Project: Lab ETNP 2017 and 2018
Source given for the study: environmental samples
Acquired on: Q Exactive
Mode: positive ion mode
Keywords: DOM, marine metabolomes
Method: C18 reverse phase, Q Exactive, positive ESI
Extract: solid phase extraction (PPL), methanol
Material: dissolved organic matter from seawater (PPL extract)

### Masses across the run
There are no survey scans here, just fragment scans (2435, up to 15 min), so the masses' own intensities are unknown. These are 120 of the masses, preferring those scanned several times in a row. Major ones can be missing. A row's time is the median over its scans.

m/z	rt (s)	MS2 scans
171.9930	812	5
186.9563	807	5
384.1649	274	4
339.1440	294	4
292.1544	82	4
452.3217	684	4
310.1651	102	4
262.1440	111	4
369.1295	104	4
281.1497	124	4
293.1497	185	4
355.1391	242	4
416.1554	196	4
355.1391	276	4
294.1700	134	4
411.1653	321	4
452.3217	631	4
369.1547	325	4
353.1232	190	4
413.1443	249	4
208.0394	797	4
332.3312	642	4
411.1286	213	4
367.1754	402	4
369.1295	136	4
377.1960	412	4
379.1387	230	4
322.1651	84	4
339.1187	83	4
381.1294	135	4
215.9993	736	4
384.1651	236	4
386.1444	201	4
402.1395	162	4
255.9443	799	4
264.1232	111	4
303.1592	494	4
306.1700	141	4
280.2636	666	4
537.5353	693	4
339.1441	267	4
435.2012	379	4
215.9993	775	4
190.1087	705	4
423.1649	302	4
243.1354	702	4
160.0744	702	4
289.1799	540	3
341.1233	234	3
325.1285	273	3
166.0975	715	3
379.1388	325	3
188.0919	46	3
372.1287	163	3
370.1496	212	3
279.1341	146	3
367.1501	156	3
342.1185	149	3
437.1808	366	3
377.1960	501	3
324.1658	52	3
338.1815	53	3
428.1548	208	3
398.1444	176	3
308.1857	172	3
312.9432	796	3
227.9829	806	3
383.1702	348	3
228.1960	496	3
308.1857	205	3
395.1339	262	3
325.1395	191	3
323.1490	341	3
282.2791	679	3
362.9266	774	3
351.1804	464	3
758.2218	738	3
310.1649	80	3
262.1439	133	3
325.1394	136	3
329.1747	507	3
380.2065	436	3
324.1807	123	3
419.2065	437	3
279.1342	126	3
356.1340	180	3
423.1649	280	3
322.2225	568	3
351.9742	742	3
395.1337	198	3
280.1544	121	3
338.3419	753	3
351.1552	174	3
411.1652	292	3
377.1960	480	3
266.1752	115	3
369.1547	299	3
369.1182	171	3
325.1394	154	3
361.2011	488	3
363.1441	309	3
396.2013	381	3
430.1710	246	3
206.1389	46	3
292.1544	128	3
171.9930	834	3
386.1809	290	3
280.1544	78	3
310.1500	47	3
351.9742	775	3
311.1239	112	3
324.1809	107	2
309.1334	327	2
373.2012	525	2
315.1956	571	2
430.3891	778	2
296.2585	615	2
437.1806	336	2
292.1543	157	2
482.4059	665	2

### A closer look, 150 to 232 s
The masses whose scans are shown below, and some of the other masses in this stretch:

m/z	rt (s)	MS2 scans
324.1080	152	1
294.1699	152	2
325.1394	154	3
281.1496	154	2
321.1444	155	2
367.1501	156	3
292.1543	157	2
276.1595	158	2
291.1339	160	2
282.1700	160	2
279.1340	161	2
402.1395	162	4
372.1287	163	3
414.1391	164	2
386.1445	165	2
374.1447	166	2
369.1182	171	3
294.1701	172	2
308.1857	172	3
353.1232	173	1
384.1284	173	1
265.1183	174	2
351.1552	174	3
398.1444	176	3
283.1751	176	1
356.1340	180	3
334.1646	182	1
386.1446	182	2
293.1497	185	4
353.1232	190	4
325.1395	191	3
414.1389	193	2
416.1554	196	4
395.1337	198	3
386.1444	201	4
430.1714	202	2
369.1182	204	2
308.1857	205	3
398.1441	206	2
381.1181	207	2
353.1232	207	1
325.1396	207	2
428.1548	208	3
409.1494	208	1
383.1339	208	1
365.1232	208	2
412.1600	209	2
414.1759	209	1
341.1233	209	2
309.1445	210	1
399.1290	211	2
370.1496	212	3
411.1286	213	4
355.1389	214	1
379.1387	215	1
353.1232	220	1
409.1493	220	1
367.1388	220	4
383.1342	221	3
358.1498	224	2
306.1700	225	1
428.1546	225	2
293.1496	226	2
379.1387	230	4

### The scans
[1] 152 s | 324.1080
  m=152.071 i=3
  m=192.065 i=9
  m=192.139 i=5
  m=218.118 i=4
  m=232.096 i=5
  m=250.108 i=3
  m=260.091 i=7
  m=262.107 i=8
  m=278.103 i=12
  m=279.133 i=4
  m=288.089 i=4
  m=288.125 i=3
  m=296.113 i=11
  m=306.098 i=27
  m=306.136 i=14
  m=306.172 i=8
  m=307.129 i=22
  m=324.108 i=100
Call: Ion formula C15H18NO7+; adduct and structure open.
Peak assignments: 152.071 C8H10NO2+; 192.065 C10H10NO3+; 192.139 C12H18NO+; 218.118 C13H16NO2+; 232.096 C13H14NO3+ (C2H4O4 lost); 250.108 C13H16NO4+ (C2H2O3 lost); 262.107 C14H16NO4+ (CH2O3 lost); 278.103 C14H16NO5+ (CH2O2 lost); 296.113 C14H18NO6+ (CO lost); 306.098 C15H16NO6+ (H2O lost); 324.108 precursor

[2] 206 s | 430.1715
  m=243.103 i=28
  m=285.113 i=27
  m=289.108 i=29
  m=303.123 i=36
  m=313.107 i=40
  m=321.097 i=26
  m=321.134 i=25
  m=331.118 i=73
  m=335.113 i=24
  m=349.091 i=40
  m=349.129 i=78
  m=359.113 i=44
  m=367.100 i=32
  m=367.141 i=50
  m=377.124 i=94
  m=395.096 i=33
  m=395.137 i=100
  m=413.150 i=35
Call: Ion C19H28NO10+, likely [M+NH4]+ of C19H24O10; structure open.
Peak assignments: 285.113 C17H17O4+; 289.108 C16H17O5+; 303.123 C17H19O5+; 313.107 C18H17O5+; 321.097 C16H17O7+; 321.134 C17H21O6+; 331.118 C18H19O6+; 335.113 C17H19O7+; 349.091 C17H17O8+; 349.129 C18H21O7+; 359.113 C19H19O7+; 377.124 C19H21O8+ (2 H2O + NH3 lost)

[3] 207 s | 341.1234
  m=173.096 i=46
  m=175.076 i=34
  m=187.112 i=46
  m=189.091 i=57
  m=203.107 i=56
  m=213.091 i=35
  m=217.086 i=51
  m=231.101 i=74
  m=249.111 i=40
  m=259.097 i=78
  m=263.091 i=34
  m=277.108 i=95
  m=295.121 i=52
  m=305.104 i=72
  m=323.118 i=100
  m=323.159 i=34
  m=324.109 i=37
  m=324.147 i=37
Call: Ion C16H21O8+, likely [M+H]+ of C16H20O8; structure open.
Peak assignments: 173.096 C12H13O+; 175.076 C11H11O2+; 187.112 C13H15O+; 189.091 C12H13O2+; 203.107 C13H15O2+; 213.091 C14H13O2+; 217.086 C13H13O3+; 231.101 C14H15O3+; 259.097 C15H15O4+; 263.091 C14H15O5+ (C2H6O3 lost); 277.108 C15H17O5+ (CH2O2 + H2O lost)

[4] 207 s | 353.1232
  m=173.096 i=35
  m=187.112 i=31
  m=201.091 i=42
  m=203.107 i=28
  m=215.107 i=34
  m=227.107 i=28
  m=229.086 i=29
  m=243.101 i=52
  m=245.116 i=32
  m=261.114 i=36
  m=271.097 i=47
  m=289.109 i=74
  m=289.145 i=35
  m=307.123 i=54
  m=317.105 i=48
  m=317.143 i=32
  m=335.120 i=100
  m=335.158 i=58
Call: Unassigned.

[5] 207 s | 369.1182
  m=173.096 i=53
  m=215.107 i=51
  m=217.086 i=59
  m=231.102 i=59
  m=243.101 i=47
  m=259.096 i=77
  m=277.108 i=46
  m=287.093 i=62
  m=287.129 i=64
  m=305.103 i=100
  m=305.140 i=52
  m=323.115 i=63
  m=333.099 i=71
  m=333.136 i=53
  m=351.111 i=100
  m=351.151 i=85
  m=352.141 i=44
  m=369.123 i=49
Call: Tentative composition C17H21O9+.
Peak assignments: 173.096 C12H13O+; 215.107 C14H15O2+; 217.086 C13H13O3+; 231.102 C14H15O3+; 243.101 C15H15O3+; 259.096 C15H15O4+; 277.108 C15H17O5+ (C2H4O4 lost); 287.093 C16H15O5+

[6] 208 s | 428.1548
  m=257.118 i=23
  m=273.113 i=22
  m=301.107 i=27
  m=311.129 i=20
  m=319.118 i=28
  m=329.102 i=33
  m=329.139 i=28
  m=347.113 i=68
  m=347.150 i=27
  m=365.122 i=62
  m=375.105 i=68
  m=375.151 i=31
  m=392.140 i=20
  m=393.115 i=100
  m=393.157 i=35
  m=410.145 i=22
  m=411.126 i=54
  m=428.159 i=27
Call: Ion formula C19H26NO10+; adduct and structure open.

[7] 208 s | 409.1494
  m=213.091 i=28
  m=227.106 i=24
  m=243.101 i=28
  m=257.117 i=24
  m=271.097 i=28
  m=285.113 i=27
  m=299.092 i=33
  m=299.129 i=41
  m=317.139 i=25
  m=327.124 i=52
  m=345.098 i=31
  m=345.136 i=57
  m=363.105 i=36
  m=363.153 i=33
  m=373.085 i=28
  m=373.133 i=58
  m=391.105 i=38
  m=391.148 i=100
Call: Not annotated.

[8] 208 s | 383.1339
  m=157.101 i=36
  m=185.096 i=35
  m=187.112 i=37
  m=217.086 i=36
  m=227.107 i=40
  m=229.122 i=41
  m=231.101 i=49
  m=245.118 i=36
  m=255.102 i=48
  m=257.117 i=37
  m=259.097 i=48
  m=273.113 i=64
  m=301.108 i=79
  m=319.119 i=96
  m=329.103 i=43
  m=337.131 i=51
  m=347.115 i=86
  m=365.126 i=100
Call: Neutral losses: 3 H2O to 329.103, CH2O2 + H2O to 319.119. Small ions: 157.101 C12H13+.

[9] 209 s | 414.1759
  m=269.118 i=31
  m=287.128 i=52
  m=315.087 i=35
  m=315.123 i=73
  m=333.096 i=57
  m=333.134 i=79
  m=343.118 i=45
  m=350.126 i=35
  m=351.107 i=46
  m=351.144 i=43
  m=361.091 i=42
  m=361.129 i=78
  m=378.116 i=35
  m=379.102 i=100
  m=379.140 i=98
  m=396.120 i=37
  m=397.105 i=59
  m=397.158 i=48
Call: Ion C19H28NO9+, likely [M+NH4]+ of C19H24O9; structure open.
Peak assignments: 269.118 C17H17O3+; 287.128 C17H19O4+; 315.087 C17H15O6+; 315.123 C18H19O5+; 333.096 C17H17O7+; 333.134 C18H21O6+; 343.118 C19H19O6+; 351.107 C17H19O8+; 351.144 C18H23O7+ (CH5NO2 lost); 361.129 C19H21O7+ (2 H2O + NH3 lost); 379.140 C19H23O8+ (H2O + NH3 lost)

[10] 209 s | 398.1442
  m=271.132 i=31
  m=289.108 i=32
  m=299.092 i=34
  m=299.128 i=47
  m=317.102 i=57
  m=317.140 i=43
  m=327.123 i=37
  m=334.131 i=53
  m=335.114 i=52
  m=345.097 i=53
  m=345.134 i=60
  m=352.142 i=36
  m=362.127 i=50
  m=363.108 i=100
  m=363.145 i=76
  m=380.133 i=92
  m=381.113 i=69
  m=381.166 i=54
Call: Ion formula C18H24NO9+; adduct and structure open.

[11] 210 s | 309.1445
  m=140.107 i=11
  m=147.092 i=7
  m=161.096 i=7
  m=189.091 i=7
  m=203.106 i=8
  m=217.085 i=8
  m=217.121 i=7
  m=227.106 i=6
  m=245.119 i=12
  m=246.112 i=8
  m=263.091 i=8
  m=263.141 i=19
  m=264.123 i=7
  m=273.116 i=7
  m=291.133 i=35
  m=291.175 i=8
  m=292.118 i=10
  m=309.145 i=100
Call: Ion formula C15H21N2O5+; adduct and structure open.
Peak assignments: 140.107 C8H14NO+; 147.092 C9H11N2+; 161.096 C11H13O+; 189.091 C12H13O2+; 203.106 C13H15O2+; 246.112 C14H16NO3+ (CH5NO2 lost); 263.091 C14H15O5+ (CH6N2 lost); 264.123 C14H18NO4+ (CH3NO lost); 292.118 C15H18NO5+ (NH3 lost); 309.145 precursor

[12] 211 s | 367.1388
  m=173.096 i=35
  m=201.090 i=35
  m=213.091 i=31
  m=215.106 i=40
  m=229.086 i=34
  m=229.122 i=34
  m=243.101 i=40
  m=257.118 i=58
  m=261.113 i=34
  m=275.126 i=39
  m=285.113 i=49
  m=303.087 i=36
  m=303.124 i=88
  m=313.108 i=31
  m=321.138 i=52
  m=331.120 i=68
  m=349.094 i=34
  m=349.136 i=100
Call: Neutral losses: 3 H2O to 313.108.

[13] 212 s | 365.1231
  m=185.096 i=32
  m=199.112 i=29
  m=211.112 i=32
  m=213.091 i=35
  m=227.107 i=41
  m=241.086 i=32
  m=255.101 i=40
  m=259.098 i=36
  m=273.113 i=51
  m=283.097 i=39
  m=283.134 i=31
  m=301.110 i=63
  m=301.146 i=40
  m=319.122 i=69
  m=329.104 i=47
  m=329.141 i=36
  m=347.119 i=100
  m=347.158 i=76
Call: Ion C18H21O8+, likely [M+H]+ of C18H20O8; structure open.
Peak assignments: 185.096 C13H13O+; 199.112 C14H15O+; 211.112 C15H15O+; 213.091 C14H13O2+; 227.107 C15H15O2+; 241.086 C15H13O3+; 283.097 C17H15O4+

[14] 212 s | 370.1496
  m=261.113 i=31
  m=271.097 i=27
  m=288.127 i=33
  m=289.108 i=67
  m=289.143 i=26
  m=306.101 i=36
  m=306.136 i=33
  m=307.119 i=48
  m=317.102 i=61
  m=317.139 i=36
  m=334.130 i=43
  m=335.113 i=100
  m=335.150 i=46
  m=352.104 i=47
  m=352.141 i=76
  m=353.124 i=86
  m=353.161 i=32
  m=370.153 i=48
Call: Ion formula C17H24NO8+; adduct and structure open. A better scan would help confirm this.

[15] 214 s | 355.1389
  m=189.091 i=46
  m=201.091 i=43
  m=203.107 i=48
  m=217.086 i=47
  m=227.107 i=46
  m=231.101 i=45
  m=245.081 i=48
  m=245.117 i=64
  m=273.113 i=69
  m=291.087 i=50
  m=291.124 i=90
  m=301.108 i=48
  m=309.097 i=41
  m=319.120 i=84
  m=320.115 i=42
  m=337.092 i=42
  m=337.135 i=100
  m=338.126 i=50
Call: Ion C17H23O8+, likely [M+H]+ of C17H22O8; structure open.
Peak assignments: 189.091 C12H13O2+; 201.091 C13H13O2+; 203.107 C13H15O2+; 217.086 C13H13O3+; 227.107 C15H15O2+; 231.101 C14H15O3+; 245.081 C14H13O4+; 245.117 C15H17O3+; 273.113 C16H17O4+; 291.087 C15H15O6+; 309.097 C15H17O7+ (C2H6O lost)

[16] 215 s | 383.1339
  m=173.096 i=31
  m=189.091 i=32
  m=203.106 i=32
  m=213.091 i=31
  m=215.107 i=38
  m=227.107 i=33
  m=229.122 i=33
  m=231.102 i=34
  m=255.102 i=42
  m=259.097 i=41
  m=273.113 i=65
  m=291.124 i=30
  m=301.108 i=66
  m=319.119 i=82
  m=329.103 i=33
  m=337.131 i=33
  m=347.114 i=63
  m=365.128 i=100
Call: Neutral losses: 2 H2O to 347.114, 3 H2O to 329.103.

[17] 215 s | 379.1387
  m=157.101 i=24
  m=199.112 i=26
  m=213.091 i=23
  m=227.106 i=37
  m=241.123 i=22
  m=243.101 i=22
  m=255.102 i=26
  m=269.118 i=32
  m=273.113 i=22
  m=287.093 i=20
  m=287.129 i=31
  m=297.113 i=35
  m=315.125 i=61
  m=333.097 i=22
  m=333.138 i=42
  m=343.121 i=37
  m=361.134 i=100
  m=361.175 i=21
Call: Neutral losses: C2H6O to 333.097. Small ions: 157.101 C12H13+.

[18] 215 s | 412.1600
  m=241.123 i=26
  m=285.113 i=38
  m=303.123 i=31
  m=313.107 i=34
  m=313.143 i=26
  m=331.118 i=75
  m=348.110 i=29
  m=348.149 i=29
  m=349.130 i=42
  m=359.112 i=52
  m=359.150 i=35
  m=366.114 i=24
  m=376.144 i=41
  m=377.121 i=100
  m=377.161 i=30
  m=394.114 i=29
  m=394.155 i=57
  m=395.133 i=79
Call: Ion C19H26NO9+, likely [M+NH4]+ of C19H22O9; structure open.

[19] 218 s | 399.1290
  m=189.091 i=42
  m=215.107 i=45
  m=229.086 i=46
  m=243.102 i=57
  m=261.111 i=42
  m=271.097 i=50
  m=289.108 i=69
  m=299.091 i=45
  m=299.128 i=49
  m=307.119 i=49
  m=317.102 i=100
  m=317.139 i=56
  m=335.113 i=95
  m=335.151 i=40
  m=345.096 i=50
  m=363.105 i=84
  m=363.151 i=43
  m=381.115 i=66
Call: Reads as calcium adduct ion (CaC15H28O8Na+).

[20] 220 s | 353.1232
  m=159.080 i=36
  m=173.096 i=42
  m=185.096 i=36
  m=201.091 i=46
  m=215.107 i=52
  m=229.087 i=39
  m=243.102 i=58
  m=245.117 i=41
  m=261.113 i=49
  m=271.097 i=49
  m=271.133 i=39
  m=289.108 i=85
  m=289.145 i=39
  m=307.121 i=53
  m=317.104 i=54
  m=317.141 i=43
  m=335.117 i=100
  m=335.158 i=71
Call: Neutral losses: CH2O2 + H2O to 289.108.

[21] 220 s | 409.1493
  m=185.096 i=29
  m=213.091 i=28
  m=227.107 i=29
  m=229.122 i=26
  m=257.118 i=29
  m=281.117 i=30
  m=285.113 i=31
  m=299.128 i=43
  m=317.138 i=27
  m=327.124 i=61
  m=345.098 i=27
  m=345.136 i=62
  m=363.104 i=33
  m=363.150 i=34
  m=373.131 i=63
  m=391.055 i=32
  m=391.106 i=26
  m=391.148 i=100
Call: Unassigned.

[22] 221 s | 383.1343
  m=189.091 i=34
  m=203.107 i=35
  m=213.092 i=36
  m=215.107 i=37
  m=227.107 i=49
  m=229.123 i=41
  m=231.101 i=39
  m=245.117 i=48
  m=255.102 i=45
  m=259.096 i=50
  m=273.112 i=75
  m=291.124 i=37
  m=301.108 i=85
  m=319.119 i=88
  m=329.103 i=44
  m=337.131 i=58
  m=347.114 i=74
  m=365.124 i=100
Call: Neutral losses: H2O to 365.124, 2 H2O to 347.114, 3 H2O to 329.103, CH2O2 + H2O to 319.119.

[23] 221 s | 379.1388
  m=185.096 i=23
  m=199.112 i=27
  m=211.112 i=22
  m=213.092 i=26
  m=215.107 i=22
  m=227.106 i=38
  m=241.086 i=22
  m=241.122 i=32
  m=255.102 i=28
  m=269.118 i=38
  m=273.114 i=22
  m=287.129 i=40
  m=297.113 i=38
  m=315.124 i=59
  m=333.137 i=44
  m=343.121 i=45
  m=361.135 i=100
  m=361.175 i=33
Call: Unknown.

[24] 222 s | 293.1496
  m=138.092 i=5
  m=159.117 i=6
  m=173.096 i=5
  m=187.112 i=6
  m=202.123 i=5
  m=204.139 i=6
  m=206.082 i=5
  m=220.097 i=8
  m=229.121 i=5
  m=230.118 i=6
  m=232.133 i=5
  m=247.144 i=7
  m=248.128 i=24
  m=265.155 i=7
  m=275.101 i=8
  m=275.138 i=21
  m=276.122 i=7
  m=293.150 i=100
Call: Ion C15H21N2O4+, likely [M+H]+ of C15H20N2O4; structure open.
Peak assignments: 138.092 C8H12NO+; 159.117 C12H15+; 173.096 C12H13O+; 187.112 C13H15O+; 202.123 C13H16NO+ (C2H5NO3 lost); 204.139 C13H18NO+ (C2H3NO3 lost); 206.082 C11H12NO3+ (C4H9NO lost); 220.097 C12H14NO3+ (C3H7NO lost); 230.118 C14H16NO2+ (CH5NO2 lost); 232.133 C14H18NO2+ (CH3NO2 lost); 247.144 C14H19N2O2+ (CH2O2 lost); 248.128 C14H18NO3+ (CH3NO lost); 265.155 C14H21N2O3+ (CO lost); 276.122 C15H18NO4+ (NH3 lost); 293.150 precursor
Structure candidates for C15H20N2O4 [M+H]+, most likely first: 0.06 Bripiodionen, CC(C)C1OC(=C2C(=O)C(CC(N)=O)N=C2O)C=CC1C; 0.05 Epiderstatin, CC1CC(C)C(O)=NC1=CC(=O)CC1CC(=O)N=C(O)C1; 0.89 other

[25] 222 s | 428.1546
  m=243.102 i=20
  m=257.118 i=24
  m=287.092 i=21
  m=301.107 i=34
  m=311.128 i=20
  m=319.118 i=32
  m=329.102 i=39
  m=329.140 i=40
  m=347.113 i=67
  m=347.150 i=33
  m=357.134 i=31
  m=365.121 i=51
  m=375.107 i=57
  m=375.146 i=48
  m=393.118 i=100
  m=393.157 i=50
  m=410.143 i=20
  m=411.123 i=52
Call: Ion C19H26NO10+, likely [M+NH4]+ of C19H22O10; structure open.
Peak assignments: 243.102 C15H15O3+; 257.118 C16H17O3+; 287.092 C16H15O5+; 301.107 C17H17O5+; 319.118 C17H19O6+; 329.102 C18H17O6+; 347.113 C18H19O7+; 375.107 C19H19O8+ (2 H2O + NH3 lost); 393.118 C19H21O9+ (H2O + NH3 lost)

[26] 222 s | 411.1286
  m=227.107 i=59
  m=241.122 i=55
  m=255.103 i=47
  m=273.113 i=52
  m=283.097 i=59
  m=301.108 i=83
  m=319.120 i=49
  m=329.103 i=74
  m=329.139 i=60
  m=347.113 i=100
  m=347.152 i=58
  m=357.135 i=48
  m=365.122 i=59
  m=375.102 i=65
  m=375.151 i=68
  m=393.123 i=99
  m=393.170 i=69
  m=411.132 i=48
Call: Ion C19H23O10+, likely [M+H]+ of C19H22O10; structure open.
Peak assignments: 227.107 C15H15O2+; 241.122 C16H17O2+; 255.103 C16H15O3+; 273.113 C16H17O4+; 283.097 C17H15O4+; 301.108 C17H17O5+; 329.103 C18H17O6+; 347.113 C18H19O7+ (CH2O2 + H2O lost); 411.132 precursor

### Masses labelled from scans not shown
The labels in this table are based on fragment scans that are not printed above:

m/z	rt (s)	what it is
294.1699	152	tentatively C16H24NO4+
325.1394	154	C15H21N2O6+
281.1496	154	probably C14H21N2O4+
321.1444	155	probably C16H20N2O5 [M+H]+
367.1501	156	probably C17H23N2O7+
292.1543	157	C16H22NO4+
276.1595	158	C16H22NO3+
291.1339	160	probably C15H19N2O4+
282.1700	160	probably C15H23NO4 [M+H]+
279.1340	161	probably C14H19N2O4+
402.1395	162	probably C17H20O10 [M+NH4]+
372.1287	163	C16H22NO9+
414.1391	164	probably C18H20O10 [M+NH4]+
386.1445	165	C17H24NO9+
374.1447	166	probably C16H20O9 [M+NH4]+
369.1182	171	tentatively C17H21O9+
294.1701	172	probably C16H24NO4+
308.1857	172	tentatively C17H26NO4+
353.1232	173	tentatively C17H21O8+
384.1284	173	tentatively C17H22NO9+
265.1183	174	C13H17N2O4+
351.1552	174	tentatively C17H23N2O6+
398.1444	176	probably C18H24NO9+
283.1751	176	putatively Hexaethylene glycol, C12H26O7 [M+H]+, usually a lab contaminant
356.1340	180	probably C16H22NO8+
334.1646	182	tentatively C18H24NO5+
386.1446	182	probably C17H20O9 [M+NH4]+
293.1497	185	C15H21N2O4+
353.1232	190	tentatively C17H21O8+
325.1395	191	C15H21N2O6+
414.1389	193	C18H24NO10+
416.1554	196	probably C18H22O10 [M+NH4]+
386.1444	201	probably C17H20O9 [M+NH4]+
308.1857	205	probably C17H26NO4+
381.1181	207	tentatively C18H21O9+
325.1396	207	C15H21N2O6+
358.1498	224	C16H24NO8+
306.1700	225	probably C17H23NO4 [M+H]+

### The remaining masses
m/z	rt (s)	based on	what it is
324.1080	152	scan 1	C15H18NO7+
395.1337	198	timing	probably [M+H-H2O]+ of the molecule that gives 430.1714 (C19H24O10)
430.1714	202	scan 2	probably C19H24O10 [M+NH4]+
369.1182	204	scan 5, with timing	probably [M+H]+ of the molecule that gives 386.1444 (C17H20O9)
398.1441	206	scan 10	probably C18H24NO9+
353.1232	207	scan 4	no label
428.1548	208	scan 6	probably C19H26NO10+
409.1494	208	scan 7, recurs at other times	no label (perhaps background, or a peak's tail)
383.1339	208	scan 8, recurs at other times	no label (perhaps background, or a peak's tail)
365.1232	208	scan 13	probably C18H20O8 [M+H]+
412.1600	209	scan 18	probably C19H22O9 [M+NH4]+
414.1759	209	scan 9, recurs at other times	probably C19H24O9 [M+NH4]+ (perhaps background, or a peak's tail)
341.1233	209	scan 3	probably C16H20O8 [M+H]+
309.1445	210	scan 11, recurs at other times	C15H21N2O5+ (perhaps background, or a peak's tail)
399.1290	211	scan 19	probably a calcium adduct ion
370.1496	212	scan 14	probably C17H24NO8+
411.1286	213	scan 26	probably C19H22O10 [M+H]+
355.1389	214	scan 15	probably C17H22O8 [M+H]+
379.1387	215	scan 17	no label
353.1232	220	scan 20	no label
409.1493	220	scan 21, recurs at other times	no label (perhaps background, or a peak's tail)
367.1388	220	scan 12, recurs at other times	no label (perhaps background, or a peak's tail)
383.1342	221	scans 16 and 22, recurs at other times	no label (perhaps background, or a peak's tail)
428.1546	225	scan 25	probably C19H22O10 [M+NH4]+
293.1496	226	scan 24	probably C15H20N2O4 [M+H]+
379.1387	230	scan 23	no label

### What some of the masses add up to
- At 201 s, 2 masses probably come from one molecule, C17H20O9: 386.1444 [M+NH4]+ and 369.1182 [M+H]+.
- At 202 s, 2 masses probably come from one molecule, C19H24O10: 430.1714 [M+NH4]+ and 395.1337 [M+H-H2O]+.